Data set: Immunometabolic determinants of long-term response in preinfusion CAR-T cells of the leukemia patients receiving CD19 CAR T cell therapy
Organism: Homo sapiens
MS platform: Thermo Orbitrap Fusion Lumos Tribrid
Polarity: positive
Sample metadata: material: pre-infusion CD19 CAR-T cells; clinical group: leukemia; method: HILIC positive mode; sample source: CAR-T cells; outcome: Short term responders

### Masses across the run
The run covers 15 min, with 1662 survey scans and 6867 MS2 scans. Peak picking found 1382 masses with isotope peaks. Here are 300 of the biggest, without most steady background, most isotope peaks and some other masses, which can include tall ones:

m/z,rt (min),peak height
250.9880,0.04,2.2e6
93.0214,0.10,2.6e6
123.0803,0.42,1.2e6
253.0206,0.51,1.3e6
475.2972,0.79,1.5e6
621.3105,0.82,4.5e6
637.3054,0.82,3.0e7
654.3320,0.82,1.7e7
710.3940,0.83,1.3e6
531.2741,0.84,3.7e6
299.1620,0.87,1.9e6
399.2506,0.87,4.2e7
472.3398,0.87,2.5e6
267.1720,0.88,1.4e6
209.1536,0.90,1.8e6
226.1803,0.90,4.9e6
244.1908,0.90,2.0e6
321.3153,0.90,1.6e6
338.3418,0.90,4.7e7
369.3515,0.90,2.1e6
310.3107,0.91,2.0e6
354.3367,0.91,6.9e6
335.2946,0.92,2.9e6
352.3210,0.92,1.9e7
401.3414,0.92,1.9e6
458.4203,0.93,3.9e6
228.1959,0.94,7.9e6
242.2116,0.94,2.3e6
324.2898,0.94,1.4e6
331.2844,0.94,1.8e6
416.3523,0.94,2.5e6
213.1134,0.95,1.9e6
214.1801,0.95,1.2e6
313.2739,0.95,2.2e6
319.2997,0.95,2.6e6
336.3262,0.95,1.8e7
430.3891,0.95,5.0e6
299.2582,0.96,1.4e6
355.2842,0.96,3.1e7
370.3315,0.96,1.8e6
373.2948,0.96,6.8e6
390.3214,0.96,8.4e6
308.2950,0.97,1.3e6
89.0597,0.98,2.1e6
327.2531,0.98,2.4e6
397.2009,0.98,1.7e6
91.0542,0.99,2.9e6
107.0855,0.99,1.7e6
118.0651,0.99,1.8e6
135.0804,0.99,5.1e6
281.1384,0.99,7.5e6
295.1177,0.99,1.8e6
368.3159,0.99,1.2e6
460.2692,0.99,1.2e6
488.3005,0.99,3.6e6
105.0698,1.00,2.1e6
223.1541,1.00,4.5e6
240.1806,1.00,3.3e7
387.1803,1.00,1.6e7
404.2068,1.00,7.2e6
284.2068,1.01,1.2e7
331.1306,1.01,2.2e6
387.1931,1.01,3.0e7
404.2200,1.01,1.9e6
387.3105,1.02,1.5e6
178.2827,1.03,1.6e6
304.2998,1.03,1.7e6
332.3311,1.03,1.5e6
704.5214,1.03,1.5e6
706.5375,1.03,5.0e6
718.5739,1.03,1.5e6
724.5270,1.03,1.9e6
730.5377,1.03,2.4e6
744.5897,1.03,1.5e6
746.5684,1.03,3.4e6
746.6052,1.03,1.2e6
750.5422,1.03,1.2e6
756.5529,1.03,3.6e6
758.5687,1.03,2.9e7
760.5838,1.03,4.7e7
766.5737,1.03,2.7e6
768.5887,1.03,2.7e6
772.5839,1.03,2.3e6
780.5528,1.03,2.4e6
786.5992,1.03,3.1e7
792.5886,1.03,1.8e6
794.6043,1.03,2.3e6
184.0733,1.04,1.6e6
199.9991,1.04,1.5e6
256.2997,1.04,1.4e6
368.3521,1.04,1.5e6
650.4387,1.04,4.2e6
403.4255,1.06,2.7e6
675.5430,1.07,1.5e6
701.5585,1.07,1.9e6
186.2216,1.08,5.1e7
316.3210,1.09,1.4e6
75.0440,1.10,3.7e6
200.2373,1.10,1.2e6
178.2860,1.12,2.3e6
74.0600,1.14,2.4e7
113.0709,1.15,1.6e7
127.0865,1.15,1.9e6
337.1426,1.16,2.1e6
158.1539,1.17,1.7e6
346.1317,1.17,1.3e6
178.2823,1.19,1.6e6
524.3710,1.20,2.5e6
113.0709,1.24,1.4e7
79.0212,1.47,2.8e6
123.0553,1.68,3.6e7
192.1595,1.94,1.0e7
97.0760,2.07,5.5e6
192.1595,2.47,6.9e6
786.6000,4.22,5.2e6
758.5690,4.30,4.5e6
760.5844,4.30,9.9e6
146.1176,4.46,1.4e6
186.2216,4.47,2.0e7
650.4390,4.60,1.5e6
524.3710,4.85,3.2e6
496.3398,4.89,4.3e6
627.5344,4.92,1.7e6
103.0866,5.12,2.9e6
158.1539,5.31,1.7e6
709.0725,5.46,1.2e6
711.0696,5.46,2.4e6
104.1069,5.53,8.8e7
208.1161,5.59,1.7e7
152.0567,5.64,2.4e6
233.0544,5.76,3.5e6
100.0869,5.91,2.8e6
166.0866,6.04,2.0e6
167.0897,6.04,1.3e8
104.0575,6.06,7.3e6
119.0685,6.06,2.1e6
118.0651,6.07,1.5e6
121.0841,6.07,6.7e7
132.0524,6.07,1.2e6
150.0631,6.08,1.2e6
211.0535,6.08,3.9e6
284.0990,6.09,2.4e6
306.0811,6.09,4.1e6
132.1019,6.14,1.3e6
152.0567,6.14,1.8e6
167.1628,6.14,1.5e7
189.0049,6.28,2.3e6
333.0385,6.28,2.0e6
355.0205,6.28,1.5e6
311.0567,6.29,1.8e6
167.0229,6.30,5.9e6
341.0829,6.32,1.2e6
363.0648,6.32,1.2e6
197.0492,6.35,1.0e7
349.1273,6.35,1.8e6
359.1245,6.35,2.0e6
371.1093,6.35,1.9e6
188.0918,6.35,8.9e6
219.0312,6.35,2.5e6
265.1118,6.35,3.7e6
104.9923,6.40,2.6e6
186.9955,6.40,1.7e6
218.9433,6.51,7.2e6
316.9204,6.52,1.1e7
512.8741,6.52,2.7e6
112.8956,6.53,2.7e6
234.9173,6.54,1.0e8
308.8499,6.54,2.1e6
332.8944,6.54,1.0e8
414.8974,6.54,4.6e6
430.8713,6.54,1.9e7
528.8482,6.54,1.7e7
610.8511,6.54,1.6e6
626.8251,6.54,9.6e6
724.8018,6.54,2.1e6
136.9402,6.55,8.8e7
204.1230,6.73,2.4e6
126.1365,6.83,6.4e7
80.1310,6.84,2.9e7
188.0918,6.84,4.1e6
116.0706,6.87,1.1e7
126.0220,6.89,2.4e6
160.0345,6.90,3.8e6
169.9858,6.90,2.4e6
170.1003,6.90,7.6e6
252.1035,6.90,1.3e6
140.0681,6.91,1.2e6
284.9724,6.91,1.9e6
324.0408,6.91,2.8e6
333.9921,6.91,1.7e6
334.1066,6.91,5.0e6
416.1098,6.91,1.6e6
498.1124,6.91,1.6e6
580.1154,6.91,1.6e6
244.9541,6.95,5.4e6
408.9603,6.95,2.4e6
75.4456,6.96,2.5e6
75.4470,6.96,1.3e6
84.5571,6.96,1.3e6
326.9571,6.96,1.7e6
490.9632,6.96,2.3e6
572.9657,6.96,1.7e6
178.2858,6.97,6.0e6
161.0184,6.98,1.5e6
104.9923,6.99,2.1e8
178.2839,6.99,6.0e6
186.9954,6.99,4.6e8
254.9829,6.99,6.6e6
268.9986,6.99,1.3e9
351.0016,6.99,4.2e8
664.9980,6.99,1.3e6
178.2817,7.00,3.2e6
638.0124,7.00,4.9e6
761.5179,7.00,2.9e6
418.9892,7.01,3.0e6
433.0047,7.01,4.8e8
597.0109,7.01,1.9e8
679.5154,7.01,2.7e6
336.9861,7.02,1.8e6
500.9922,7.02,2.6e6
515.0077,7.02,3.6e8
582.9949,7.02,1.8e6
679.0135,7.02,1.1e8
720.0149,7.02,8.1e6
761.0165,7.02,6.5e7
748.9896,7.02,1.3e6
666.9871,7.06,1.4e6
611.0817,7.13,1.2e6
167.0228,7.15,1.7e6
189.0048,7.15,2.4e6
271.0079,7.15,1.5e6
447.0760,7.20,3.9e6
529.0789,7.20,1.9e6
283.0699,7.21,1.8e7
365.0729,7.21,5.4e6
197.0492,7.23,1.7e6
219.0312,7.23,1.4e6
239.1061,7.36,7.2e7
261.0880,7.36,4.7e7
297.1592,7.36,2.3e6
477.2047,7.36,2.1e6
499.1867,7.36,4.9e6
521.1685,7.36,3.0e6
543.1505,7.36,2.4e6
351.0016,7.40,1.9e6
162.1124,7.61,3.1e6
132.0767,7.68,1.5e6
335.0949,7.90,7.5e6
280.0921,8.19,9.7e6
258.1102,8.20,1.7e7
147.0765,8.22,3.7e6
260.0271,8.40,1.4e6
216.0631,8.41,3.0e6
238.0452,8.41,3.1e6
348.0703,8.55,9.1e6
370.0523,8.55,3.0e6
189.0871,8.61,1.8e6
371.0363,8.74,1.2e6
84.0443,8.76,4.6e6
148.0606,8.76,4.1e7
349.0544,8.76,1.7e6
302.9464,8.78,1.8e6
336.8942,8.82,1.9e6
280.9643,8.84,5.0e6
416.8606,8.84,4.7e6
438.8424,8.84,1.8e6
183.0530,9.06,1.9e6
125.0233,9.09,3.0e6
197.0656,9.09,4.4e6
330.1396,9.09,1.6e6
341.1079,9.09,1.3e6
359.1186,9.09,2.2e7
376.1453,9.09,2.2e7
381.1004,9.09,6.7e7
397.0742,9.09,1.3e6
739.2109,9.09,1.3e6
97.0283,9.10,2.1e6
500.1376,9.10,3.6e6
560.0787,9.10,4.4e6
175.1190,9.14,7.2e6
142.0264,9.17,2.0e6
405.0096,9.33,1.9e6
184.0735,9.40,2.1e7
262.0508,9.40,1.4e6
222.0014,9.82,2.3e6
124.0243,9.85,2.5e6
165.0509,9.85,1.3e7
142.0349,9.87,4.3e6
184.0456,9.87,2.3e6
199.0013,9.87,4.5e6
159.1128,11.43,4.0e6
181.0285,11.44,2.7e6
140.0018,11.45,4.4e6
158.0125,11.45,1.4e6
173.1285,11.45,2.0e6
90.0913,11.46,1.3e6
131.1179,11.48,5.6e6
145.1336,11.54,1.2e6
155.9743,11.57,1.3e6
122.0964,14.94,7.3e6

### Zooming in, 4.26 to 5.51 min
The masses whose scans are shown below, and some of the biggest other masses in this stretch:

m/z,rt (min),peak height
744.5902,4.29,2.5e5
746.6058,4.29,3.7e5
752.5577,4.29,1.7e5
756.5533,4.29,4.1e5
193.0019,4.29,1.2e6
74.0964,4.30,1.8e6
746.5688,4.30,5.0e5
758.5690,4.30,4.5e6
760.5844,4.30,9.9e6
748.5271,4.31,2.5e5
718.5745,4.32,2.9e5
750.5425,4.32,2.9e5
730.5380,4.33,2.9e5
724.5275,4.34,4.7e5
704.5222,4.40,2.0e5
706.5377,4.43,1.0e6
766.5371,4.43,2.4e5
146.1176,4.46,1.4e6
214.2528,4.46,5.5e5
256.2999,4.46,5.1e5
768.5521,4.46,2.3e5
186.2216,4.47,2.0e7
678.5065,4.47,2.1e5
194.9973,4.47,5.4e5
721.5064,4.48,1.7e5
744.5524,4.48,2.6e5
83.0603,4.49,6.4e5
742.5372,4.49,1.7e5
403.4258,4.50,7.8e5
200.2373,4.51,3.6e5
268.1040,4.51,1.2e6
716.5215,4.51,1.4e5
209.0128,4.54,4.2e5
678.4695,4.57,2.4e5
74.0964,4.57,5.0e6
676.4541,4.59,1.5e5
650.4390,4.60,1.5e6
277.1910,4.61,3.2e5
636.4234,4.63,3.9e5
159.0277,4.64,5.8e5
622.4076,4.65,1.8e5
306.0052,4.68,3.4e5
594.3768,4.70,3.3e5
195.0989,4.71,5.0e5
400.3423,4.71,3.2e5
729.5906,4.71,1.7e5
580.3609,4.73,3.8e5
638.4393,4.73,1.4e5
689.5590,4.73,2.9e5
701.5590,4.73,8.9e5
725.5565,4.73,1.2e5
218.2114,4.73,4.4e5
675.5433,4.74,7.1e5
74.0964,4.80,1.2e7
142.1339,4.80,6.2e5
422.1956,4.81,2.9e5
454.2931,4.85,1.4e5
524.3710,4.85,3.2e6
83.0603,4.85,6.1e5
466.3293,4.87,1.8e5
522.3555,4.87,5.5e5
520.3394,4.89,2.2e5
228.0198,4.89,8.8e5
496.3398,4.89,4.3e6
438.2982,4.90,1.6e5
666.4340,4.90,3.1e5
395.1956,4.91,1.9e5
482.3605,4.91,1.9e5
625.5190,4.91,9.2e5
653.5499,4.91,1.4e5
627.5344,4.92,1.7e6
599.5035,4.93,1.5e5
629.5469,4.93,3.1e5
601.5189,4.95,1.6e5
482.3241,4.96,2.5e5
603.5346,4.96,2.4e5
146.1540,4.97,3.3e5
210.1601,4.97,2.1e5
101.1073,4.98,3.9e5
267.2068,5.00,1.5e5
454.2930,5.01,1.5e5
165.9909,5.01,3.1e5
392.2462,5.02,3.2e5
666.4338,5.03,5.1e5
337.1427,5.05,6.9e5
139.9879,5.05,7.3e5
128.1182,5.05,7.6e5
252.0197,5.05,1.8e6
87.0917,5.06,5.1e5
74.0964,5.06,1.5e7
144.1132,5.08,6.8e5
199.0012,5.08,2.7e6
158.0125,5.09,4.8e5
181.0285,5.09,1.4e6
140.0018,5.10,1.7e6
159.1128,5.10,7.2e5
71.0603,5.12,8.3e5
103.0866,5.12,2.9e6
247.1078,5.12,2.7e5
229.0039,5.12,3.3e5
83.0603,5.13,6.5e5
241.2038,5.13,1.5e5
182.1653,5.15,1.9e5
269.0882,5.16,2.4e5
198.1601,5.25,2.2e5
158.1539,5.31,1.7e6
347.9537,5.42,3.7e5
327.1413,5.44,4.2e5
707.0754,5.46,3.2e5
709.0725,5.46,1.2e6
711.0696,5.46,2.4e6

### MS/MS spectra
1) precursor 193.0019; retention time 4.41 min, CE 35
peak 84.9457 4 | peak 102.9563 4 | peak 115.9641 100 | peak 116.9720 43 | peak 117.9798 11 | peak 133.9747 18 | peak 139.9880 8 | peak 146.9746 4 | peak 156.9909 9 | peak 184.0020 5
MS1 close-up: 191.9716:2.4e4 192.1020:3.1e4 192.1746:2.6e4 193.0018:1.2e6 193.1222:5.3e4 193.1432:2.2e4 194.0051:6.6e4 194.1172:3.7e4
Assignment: Likely inorganic or metal-containing ion.

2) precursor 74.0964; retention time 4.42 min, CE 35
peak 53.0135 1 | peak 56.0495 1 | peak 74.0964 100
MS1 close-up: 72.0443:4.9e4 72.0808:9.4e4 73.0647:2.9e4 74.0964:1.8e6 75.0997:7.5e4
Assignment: Tentative composition C4H12N+. This scan alone may not settle the call.

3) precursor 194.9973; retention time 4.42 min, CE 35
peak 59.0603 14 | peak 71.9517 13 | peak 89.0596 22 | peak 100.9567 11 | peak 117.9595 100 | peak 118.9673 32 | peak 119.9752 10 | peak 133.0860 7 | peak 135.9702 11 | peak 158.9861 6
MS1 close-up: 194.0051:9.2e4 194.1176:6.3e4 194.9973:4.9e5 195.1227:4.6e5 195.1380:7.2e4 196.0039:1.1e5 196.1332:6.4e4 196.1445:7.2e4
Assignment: Likely inorganic or metal-containing ion. The spectrum may be mixed.

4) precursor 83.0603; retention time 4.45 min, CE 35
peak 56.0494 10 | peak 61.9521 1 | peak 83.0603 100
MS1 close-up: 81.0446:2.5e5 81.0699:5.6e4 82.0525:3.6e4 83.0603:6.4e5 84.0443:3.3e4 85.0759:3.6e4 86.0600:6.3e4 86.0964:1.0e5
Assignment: Likely formula C4H6N2 ([M+H]+, ion C4H7N2+). This scan alone may not settle the call.
Fragment ions:
83.0603 C4H7N2+ precursor
56.0494 C3H6N+
Candidates for C4H6N2 [M+H]+, with the chance of each:
29% Fomepizole, Cc1cn[nH]c1
10% 1-Methylimidazole, Cn1ccnc1
5% 2-Methylimidazole, Cc1ncc[nH]1
56% none of these

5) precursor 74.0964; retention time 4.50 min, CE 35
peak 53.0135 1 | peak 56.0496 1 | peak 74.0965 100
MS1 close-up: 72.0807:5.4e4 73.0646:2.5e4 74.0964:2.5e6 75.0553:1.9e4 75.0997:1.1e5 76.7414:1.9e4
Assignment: Tentative composition C4H12N+. This scan alone may not settle the call.

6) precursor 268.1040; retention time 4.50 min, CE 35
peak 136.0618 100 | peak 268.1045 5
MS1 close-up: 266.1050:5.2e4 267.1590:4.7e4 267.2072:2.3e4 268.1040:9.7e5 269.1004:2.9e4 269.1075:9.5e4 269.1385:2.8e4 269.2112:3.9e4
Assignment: The ion is C10H14N5O4+. This scan alone may not settle the call.
Fragment ions:
268.1045 C10H14N5O4+ precursor
136.0618 C5H6N5+
Candidates for C10H13N5O4 [M+H]+, with the chance of each:
11% 2-(hydroxymethyl)-5-(2-imino-1H-purin-9-yl)oxolane-3,4-diol, N=c1nc2c(c[nH]1)ncn2C1OC(CO)C(O)C1O
7% Adenosine, Nc1ncnc2c1ncn2C1OC(CO)C(O)C1O
6% 2-(6-aminopurin-9-yl)-5-methoxyoxolane-3,4-diol, COC1OC(n2cnc3c(N)ncnc32)C(O)C1O
76% none of these

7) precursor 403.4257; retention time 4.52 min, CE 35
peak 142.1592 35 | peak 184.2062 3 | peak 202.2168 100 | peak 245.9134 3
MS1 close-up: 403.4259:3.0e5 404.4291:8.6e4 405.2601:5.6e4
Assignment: Tentative composition C24H55N2O2+.
Fragment ions:
202.2168 C12H28NO+
142.1592 C9H20N+

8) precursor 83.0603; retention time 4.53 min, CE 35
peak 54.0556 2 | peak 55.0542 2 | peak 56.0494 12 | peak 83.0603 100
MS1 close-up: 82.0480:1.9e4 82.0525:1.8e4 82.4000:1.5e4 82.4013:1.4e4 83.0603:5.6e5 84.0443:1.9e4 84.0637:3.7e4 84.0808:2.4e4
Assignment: Likely formula C4H6N2 ([M+H]+, ion C4H7N2+).
Fragment ions:
83.0603 C4H7N2+ precursor
56.0494 C3H6N+
Candidates for C4H6N2 [M+H]+, with the chance of each:
17% Fomepizole, Cc1cn[nH]c1
16% 1-Methylimidazole, Cn1ccnc1
8% 4-methylimidazole, Cc1cnc[nH]1
59% none of these

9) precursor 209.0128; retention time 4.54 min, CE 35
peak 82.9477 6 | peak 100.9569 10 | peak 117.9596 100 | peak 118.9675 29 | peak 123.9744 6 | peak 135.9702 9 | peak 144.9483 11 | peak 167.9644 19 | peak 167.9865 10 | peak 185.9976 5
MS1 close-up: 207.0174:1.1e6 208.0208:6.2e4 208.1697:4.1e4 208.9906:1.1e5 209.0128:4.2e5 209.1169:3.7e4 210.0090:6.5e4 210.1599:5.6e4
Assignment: Likely inorganic or metal-containing ion.

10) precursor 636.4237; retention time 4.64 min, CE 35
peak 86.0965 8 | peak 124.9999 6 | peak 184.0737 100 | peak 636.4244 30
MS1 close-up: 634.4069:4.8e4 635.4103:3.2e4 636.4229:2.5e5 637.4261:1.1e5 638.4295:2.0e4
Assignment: Likely formula C32H62NO9P ([M+H]+, ion C32H63NO9P+).
Fragment ions:
636.4244 C32H63NO9P+ precursor
184.0737 C5H15NO4P+
124.9999 C2H6O4P+
86.0965 C5H12N+

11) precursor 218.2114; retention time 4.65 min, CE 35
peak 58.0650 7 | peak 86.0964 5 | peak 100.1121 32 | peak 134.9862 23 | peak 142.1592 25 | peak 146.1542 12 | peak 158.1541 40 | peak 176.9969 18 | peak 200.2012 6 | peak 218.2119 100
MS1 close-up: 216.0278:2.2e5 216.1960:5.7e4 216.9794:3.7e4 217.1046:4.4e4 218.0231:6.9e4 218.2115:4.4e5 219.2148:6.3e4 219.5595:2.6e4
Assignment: Likely formula C12H27NO2 ([M+H]+, ion C12H28NO2+).
Fragment ions:
218.2119 C12H28NO2+ precursor
200.2012 C12H26NO+
158.1541 C9H20NO+
146.1542 C8H20NO+
142.1592 C9H20N+
100.1121 C6H14N+
86.0964 C5H12N+
58.0650 C3H8N+
Candidates for C12H27NO2 [M+H]+, with the chance of each:
33% 4-[butyl(3-hydroxybutyl)amino]butan-2-ol, CCCCN(CCC(C)O)CCC(C)O
67% none of these

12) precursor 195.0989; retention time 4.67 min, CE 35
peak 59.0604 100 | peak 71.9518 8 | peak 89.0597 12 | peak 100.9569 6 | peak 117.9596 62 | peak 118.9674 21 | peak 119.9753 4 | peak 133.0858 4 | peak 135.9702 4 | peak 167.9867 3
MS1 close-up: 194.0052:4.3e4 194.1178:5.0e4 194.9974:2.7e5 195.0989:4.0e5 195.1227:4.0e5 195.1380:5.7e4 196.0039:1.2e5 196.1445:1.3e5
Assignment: Small ions: 89.0597 C4H9O2+, 59.0604 C2H7N2+. Formula: undetermined. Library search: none. The spectrum may be mixed.

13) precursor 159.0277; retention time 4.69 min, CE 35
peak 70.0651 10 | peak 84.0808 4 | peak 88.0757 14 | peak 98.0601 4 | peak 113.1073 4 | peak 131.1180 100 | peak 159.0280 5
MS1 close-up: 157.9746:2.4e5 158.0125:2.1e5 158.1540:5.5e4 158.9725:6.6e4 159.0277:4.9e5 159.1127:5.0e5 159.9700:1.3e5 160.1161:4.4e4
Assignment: The ion is C5H4N4NaO+. Another ion of the same compound would help confirm this. Much of the strong signal is not assigned to this ion. The spectrum may be mixed.

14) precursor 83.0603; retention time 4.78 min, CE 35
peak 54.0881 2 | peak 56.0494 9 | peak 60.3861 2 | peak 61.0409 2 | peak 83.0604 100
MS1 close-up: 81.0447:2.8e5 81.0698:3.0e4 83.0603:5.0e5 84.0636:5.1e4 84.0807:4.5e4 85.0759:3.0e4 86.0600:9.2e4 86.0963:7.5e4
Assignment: Likely formula C4H6N2 ([M+H]+, ion C4H7N2+). This scan alone may not settle the call.
Fragment ions:
83.0604 C4H7N2+ precursor
56.0494 C3H6N+
Candidates for C4H6N2 [M+H]+, with the chance of each:
29% Fomepizole, Cc1cn[nH]c1
7% 1-Methylimidazole, Cn1ccnc1
6% 4-methylimidazole, Cc1cnc[nH]1
58% none of these

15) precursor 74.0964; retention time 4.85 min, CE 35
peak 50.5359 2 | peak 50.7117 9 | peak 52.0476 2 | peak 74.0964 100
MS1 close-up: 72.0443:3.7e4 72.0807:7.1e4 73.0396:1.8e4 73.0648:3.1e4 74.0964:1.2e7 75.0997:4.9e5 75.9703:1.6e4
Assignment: Tentative composition C4H12N+. This scan alone may not settle the call.

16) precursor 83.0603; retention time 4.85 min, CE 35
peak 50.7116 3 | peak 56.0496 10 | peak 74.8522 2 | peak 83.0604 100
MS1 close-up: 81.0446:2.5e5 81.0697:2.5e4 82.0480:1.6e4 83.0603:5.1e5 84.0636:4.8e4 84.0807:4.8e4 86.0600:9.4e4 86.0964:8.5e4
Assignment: Likely formula C4H6N2 ([M+H]+, ion C4H7N2+). This scan alone may not settle the call.
Fragment ions:
83.0604 C4H7N2+ precursor
56.0496 C3H6N+
Candidates for C4H6N2 [M+H]+, with the chance of each:
47% Fomepizole, Cc1cn[nH]c1
5% 4-methylimidazole, Cc1cnc[nH]1
3% N-methylpyrazole, Cn1cccn1
45% none of these

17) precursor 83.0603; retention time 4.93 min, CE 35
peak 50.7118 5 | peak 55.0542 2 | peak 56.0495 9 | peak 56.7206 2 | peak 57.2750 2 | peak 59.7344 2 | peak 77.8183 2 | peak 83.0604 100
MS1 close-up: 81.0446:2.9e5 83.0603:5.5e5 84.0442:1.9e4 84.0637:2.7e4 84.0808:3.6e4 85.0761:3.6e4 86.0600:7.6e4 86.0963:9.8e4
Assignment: Likely formula C4H6N2 ([M+H]+, ion C4H7N2+).

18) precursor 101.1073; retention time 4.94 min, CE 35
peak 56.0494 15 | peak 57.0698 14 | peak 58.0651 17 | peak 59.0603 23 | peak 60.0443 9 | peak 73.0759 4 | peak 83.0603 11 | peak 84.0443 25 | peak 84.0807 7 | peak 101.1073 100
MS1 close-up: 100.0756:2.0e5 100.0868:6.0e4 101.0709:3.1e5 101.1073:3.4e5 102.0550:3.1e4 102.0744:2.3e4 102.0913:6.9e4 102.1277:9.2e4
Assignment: Likely formula C5H12N2 ([M+H]+, ion C5H13N2+).
Fragment ions:
101.1073 C5H13N2+ precursor
84.0807 C5H10N+
73.0759 C3H9N2+
59.0603 C2H7N2+
58.0651 C3H8N+
57.0698 C4H9+
56.0494 C3H6N+
Candidates for C5H12N2 [M+H]+, with the chance of each:
11% N-Methylpiperazine, CN1CCNCC1
8% 1,4-Diazacycloheptane, C1CNCCNC1
4% 2-methylpiperazine, CC1CNCCN1
77% none of these

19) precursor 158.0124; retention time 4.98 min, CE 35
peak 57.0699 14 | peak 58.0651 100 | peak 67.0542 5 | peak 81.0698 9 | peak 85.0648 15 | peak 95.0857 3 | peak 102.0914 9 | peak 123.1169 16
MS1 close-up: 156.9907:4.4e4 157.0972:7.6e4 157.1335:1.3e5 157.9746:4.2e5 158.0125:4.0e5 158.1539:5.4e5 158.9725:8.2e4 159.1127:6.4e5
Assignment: Formula: undetermined. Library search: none. The spectrum may be mixed.

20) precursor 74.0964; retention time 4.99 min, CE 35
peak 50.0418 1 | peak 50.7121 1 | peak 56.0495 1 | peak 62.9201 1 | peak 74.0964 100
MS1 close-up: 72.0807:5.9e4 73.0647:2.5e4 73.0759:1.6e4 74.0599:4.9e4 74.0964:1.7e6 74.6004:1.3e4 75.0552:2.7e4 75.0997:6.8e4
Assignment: The ion is C4H12N+. Possibly formed in the source.

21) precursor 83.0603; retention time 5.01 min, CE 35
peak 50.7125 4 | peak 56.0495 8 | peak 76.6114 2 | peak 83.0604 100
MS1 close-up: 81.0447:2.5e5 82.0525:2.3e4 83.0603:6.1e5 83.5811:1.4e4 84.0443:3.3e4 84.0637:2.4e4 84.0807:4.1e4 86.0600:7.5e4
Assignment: Likely formula C4H6N2 ([M+H]+, ion C4H7N2+). This scan alone may not settle the call.
Fragment ions:
83.0604 C4H7N2+ precursor
56.0495 C3H6N+
Candidates for C4H6N2 [M+H]+, with the chance of each:
47% Fomepizole, Cc1cn[nH]c1
5% 4-methylimidazole, Cc1cnc[nH]1
3% N-methylpyrazole, Cn1cccn1
45% none of these

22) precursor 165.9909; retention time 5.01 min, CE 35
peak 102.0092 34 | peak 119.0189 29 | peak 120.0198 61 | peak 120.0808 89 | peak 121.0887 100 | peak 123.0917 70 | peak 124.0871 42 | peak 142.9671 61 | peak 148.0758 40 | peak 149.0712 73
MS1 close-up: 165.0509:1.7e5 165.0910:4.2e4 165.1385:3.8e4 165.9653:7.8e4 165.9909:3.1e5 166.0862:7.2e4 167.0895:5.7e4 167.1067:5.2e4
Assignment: Formula: undetermined. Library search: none.

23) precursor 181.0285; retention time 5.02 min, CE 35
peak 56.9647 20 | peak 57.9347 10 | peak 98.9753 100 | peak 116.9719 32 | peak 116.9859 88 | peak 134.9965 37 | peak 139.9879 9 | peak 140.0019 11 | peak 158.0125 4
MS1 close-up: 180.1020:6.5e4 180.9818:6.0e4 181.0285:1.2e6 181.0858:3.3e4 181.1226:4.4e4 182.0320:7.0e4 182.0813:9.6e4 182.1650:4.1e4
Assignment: Likely inorganic or metal-containing ion.

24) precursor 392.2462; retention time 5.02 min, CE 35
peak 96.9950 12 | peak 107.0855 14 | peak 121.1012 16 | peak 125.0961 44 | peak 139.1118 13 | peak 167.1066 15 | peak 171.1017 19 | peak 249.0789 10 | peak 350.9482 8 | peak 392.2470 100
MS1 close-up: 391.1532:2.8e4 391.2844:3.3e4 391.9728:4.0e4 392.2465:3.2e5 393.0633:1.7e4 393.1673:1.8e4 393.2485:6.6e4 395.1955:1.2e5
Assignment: Candidate ion formulas, none certain: C19H38NO5S+ 0.71. Top candidate: [M+H]+ of C19H37NO5S. Assuming C19H38NO5S+: fragments: 249.0789 C10H17O5S+, 171.1017 C9H15O3+, 167.1066 C10H15O2+, 139.1118 C9H15O+, 125.0961 C8H13O+, 121.1012 C9H13+, 107.0855 C8H11+, 96.9950 CH5O3S+. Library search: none.

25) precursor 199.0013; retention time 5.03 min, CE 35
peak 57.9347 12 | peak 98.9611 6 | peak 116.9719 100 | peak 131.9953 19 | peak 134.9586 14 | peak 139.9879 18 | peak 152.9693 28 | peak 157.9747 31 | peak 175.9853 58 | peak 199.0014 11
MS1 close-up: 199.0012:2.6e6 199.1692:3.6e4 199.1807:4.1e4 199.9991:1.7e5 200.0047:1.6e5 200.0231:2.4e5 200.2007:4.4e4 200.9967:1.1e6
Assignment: Likely inorganic or metal-containing ion.

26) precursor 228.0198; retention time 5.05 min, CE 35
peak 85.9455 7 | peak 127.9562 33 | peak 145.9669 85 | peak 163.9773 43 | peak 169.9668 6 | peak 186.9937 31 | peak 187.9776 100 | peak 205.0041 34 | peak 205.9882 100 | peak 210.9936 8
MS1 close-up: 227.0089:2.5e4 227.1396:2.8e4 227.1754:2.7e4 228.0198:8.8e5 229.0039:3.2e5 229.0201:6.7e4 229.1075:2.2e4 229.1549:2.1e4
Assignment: Likely inorganic or metal-containing ion.

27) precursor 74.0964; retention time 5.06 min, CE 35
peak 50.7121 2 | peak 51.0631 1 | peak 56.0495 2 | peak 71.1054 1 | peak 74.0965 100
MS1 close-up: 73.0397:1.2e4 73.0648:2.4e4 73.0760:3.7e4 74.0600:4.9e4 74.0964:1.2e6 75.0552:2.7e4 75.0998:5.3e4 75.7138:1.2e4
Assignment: The ion is C4H12N+. Possibly formed in the source.

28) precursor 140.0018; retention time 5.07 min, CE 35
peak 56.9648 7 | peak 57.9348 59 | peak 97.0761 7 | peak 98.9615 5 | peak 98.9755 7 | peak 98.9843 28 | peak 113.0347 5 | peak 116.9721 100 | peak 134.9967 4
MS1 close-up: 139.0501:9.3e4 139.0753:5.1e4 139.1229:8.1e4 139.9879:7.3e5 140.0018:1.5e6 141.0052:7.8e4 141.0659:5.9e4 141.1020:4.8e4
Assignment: Likely inorganic or metal-containing ion.

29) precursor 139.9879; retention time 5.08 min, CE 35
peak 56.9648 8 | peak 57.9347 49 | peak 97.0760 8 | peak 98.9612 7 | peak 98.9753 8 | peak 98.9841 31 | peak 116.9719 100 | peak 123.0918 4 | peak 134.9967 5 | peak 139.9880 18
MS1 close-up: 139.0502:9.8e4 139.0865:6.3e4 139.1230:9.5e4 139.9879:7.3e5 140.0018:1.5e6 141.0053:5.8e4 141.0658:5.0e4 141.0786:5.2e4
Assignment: Likely inorganic or metal-containing ion. The spectrum may be mixed.

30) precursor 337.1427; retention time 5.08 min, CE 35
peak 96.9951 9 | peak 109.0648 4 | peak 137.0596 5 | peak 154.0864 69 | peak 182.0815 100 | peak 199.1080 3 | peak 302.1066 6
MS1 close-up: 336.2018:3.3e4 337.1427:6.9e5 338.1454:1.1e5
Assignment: Tentative composition C13H25N2O6S+.
Fragment ions:
302.1066 C13H20NO5S+
182.0815 C9H12NO3+
154.0864 C8H12NO2+
137.0596 C8H9O2+
96.9951 CH5O3S+

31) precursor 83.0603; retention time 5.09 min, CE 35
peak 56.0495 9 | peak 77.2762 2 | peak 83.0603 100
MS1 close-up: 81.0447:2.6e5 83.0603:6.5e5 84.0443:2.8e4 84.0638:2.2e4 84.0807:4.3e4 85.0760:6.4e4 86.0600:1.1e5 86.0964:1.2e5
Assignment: Likely formula C4H6N2 ([M+H]+, ion C4H7N2+). This scan alone may not settle the call.
Fragment ions:
83.0603 C4H7N2+ precursor
56.0495 C3H6N+
Candidates for C4H6N2 [M+H]+, with the chance of each:
19% Fomepizole, Cc1cn[nH]c1
5% 1-Methylimidazole, Cn1ccnc1
76% none of these

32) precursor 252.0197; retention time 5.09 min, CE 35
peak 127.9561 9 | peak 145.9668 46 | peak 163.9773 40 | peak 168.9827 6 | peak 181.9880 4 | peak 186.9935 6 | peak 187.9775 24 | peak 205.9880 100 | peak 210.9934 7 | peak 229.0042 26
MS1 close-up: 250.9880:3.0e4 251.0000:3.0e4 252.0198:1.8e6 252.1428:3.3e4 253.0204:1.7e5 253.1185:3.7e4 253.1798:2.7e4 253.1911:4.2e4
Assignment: Likely inorganic or metal-containing ion.

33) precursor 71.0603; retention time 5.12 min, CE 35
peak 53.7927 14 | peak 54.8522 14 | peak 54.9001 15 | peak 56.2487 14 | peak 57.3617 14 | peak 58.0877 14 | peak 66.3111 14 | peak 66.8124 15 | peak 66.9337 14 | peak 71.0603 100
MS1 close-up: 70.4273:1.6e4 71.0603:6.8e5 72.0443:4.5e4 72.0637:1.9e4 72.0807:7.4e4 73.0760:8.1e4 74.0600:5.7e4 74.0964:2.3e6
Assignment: Tentative composition C3H7N2+. Possibly formed in the source. Much of the strong signal is not assigned to this ion.

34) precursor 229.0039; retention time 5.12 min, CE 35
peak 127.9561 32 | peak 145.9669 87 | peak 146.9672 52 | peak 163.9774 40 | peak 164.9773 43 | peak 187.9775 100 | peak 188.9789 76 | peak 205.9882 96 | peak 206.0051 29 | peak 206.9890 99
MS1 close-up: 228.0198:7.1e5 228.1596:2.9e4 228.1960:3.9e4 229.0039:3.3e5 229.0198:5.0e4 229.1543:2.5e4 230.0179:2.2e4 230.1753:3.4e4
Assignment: Likely inorganic or metal-containing ion.

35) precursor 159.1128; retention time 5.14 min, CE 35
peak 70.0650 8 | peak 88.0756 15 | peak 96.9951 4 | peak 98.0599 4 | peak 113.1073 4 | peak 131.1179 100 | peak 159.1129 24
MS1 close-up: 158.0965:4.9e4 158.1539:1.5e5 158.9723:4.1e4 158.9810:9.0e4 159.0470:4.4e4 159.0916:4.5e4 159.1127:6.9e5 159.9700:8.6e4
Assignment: [M+H]+ of C7H14N2O2, probably 4-(2-hydroxyethyl)piperazine-1-carbaldehyde, O=CN1CCN(CCO)CC1.
Fragment ions:
159.1129 C7H15N2O2+ precursor
131.1179 C6H15N2O+
88.0756 C4H10NO+
70.0650 C4H8N+
Candidates for C7H14N2O2 [M+H]+, with the chance of each:
74% 4-(2-hydroxyethyl)piperazine-1-carbaldehyde, O=CN1CCN(CCO)CC1
3% 1-(2-hydroxyethyl)-3-methylpiperazin-2-one, CC1NCCN(CCO)C1=O
23% none of these

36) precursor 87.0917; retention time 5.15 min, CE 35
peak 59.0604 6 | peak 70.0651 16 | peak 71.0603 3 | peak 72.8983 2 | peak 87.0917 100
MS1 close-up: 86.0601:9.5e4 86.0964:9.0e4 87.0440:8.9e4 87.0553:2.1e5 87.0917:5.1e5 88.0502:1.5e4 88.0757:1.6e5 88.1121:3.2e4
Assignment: Likely formula C4H10N2 ([M+H]+, ion C4H11N2+).
Fragment ions:
87.0917 C4H11N2+ precursor
71.0603 C3H7N2+
70.0651 C4H8N+
59.0604 C2H7N2+

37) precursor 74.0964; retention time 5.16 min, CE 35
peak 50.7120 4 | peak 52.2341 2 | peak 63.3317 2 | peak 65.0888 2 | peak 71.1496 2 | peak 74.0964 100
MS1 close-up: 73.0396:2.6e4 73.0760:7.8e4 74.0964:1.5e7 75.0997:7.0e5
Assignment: Tentative composition C4H12N+. This scan alone may not settle the call.

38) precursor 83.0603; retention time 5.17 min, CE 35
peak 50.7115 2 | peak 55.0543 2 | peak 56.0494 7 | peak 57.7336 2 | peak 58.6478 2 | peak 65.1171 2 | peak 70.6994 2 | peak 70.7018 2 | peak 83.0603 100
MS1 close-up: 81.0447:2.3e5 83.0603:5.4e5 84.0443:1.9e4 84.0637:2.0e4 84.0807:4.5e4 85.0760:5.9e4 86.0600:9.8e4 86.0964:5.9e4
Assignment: The ion is C4H7N2+. Possibly formed in the source.

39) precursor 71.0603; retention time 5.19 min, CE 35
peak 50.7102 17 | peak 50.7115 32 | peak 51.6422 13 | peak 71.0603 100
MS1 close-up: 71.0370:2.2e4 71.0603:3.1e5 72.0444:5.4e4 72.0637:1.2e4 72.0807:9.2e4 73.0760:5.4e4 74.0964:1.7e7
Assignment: The ion is C3H7N2+. Possibly formed in the source.

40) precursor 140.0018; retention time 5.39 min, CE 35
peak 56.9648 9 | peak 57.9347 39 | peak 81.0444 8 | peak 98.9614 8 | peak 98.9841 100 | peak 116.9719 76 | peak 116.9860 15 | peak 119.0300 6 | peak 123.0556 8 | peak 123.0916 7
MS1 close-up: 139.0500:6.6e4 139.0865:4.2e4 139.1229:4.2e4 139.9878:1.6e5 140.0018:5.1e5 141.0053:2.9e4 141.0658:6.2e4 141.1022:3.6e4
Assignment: Likely inorganic or metal-containing ion.

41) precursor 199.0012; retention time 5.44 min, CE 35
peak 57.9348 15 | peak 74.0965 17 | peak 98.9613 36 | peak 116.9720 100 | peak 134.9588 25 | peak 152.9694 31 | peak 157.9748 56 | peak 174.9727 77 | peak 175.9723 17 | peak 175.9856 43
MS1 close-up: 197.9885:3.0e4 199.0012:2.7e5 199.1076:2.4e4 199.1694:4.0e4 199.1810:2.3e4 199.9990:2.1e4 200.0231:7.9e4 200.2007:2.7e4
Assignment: Likely inorganic or metal-containing ion.

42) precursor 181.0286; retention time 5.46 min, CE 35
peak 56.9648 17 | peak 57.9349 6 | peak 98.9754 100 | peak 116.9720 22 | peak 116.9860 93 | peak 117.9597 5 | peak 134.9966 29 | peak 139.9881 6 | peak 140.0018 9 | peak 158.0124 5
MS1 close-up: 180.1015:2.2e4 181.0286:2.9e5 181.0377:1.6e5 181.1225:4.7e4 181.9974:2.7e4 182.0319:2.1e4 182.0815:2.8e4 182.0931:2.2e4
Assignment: Likely inorganic or metal-containing ion.

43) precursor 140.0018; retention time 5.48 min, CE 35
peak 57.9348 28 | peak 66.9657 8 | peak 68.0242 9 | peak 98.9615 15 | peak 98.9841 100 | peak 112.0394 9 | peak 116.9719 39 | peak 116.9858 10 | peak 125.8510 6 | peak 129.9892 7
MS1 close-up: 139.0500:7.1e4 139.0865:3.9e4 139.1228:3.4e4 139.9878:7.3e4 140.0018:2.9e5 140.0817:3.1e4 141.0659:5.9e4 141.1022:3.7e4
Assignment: Likely inorganic or metal-containing ion.

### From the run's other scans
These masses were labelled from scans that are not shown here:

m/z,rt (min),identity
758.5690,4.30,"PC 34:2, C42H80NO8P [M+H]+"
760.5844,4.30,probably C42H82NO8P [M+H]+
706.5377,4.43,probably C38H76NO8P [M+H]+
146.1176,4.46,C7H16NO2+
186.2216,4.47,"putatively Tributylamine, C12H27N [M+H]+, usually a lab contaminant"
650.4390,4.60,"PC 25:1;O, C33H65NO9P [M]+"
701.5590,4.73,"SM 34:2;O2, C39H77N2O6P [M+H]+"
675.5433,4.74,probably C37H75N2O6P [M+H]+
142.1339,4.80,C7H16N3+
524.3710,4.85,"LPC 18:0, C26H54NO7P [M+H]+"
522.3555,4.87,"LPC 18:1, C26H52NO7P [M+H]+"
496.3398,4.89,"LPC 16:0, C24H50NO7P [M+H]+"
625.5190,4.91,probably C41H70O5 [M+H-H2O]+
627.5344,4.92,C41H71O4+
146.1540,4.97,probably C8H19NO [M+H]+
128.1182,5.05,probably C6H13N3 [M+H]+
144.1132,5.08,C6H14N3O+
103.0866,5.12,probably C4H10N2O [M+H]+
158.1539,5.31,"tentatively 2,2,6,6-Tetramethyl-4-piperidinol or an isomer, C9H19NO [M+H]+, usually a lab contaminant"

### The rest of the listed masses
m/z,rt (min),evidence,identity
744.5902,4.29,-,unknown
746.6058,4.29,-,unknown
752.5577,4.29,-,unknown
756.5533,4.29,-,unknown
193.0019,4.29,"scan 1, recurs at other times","probably an inorganic or metal-containing ion (perhaps background, or a peak's tail)"
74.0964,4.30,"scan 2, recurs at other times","tentatively C4H12N+ (perhaps background, or a peak's tail)"
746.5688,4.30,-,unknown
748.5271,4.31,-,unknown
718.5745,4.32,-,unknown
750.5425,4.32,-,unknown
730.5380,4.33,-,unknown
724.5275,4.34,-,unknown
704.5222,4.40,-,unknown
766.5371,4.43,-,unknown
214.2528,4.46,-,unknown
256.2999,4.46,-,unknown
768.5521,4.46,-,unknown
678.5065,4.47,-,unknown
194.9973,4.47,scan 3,probably an inorganic or metal-containing ion
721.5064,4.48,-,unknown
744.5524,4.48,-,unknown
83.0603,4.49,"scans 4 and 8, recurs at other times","probably C4H6N2 [M+H]+ (perhaps background, or a peak's tail)"
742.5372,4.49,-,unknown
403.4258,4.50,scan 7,tentatively C24H55N2O2+
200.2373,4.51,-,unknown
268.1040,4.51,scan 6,probably C10H14N5O4+
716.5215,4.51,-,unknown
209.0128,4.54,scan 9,probably an inorganic or metal-containing ion
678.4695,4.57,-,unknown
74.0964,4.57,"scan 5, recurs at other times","tentatively C4H12N+ (perhaps background, or a peak's tail)"
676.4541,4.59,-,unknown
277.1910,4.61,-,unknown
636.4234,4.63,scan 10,probably C32H62NO9P [M+H]+
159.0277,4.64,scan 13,probably C5H4N4NaO+ (the spectrum may be mixed)
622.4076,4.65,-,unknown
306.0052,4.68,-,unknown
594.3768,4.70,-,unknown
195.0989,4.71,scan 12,unknown
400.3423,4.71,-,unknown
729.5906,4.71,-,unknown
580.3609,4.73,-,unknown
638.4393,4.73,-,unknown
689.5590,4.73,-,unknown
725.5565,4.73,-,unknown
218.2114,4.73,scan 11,probably C12H27NO2 [M+H]+
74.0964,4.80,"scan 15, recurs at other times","tentatively C4H12N+ (perhaps background, or a peak's tail)"
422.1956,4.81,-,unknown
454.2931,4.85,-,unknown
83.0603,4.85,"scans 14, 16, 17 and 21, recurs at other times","probably C4H6N2 [M+H]+ (perhaps background, or a peak's tail)"
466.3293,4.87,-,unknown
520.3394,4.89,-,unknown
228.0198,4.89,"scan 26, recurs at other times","probably an inorganic or metal-containing ion (perhaps background, or a peak's tail)"
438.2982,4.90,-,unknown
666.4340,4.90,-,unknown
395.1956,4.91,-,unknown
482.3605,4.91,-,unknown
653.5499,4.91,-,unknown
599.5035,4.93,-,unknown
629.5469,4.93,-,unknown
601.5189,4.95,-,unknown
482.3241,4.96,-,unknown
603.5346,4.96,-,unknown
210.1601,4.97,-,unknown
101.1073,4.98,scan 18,probably C5H12N2 [M+H]+
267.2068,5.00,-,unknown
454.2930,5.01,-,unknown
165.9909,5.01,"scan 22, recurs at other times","unknown (perhaps background, or a peak's tail)"
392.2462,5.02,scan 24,unknown
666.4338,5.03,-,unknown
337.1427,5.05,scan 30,tentatively C13H25N2O6S+
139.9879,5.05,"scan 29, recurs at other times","probably an inorganic or metal-containing ion (perhaps background, or a peak's tail)"
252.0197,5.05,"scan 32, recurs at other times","probably an inorganic or metal-containing ion (perhaps background, or a peak's tail)"
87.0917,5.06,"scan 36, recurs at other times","probably C4H10N2 [M+H]+ (perhaps background, or a peak's tail)"
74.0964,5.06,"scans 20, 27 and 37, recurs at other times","probably C4H12N+ (perhaps background, or a peak's tail)"
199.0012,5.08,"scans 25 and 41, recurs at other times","probably an inorganic or metal-containing ion (perhaps background, or a peak's tail)"
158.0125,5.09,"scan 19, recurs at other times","unknown (perhaps background, or a peak's tail)"
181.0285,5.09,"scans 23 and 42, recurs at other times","probably an inorganic or metal-containing ion (perhaps background, or a peak's tail)"
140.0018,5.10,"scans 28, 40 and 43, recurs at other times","probably an inorganic or metal-containing ion (perhaps background, or a peak's tail)"
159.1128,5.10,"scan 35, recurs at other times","likely 4-(2-hydroxyethyl)piperazine-1-carbaldehyde, C7H14N2O2 [M+H]+, usually a lab contaminant (perhaps background, or a peak's tail)"
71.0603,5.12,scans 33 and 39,tentatively C3H7N2+ (the spectrum may be mixed)
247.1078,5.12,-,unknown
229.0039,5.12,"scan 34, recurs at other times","probably an inorganic or metal-containing ion (perhaps background, or a peak's tail)"
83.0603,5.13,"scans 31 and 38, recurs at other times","probably C4H6N2 [M+H]+ (perhaps background, or a peak's tail)"
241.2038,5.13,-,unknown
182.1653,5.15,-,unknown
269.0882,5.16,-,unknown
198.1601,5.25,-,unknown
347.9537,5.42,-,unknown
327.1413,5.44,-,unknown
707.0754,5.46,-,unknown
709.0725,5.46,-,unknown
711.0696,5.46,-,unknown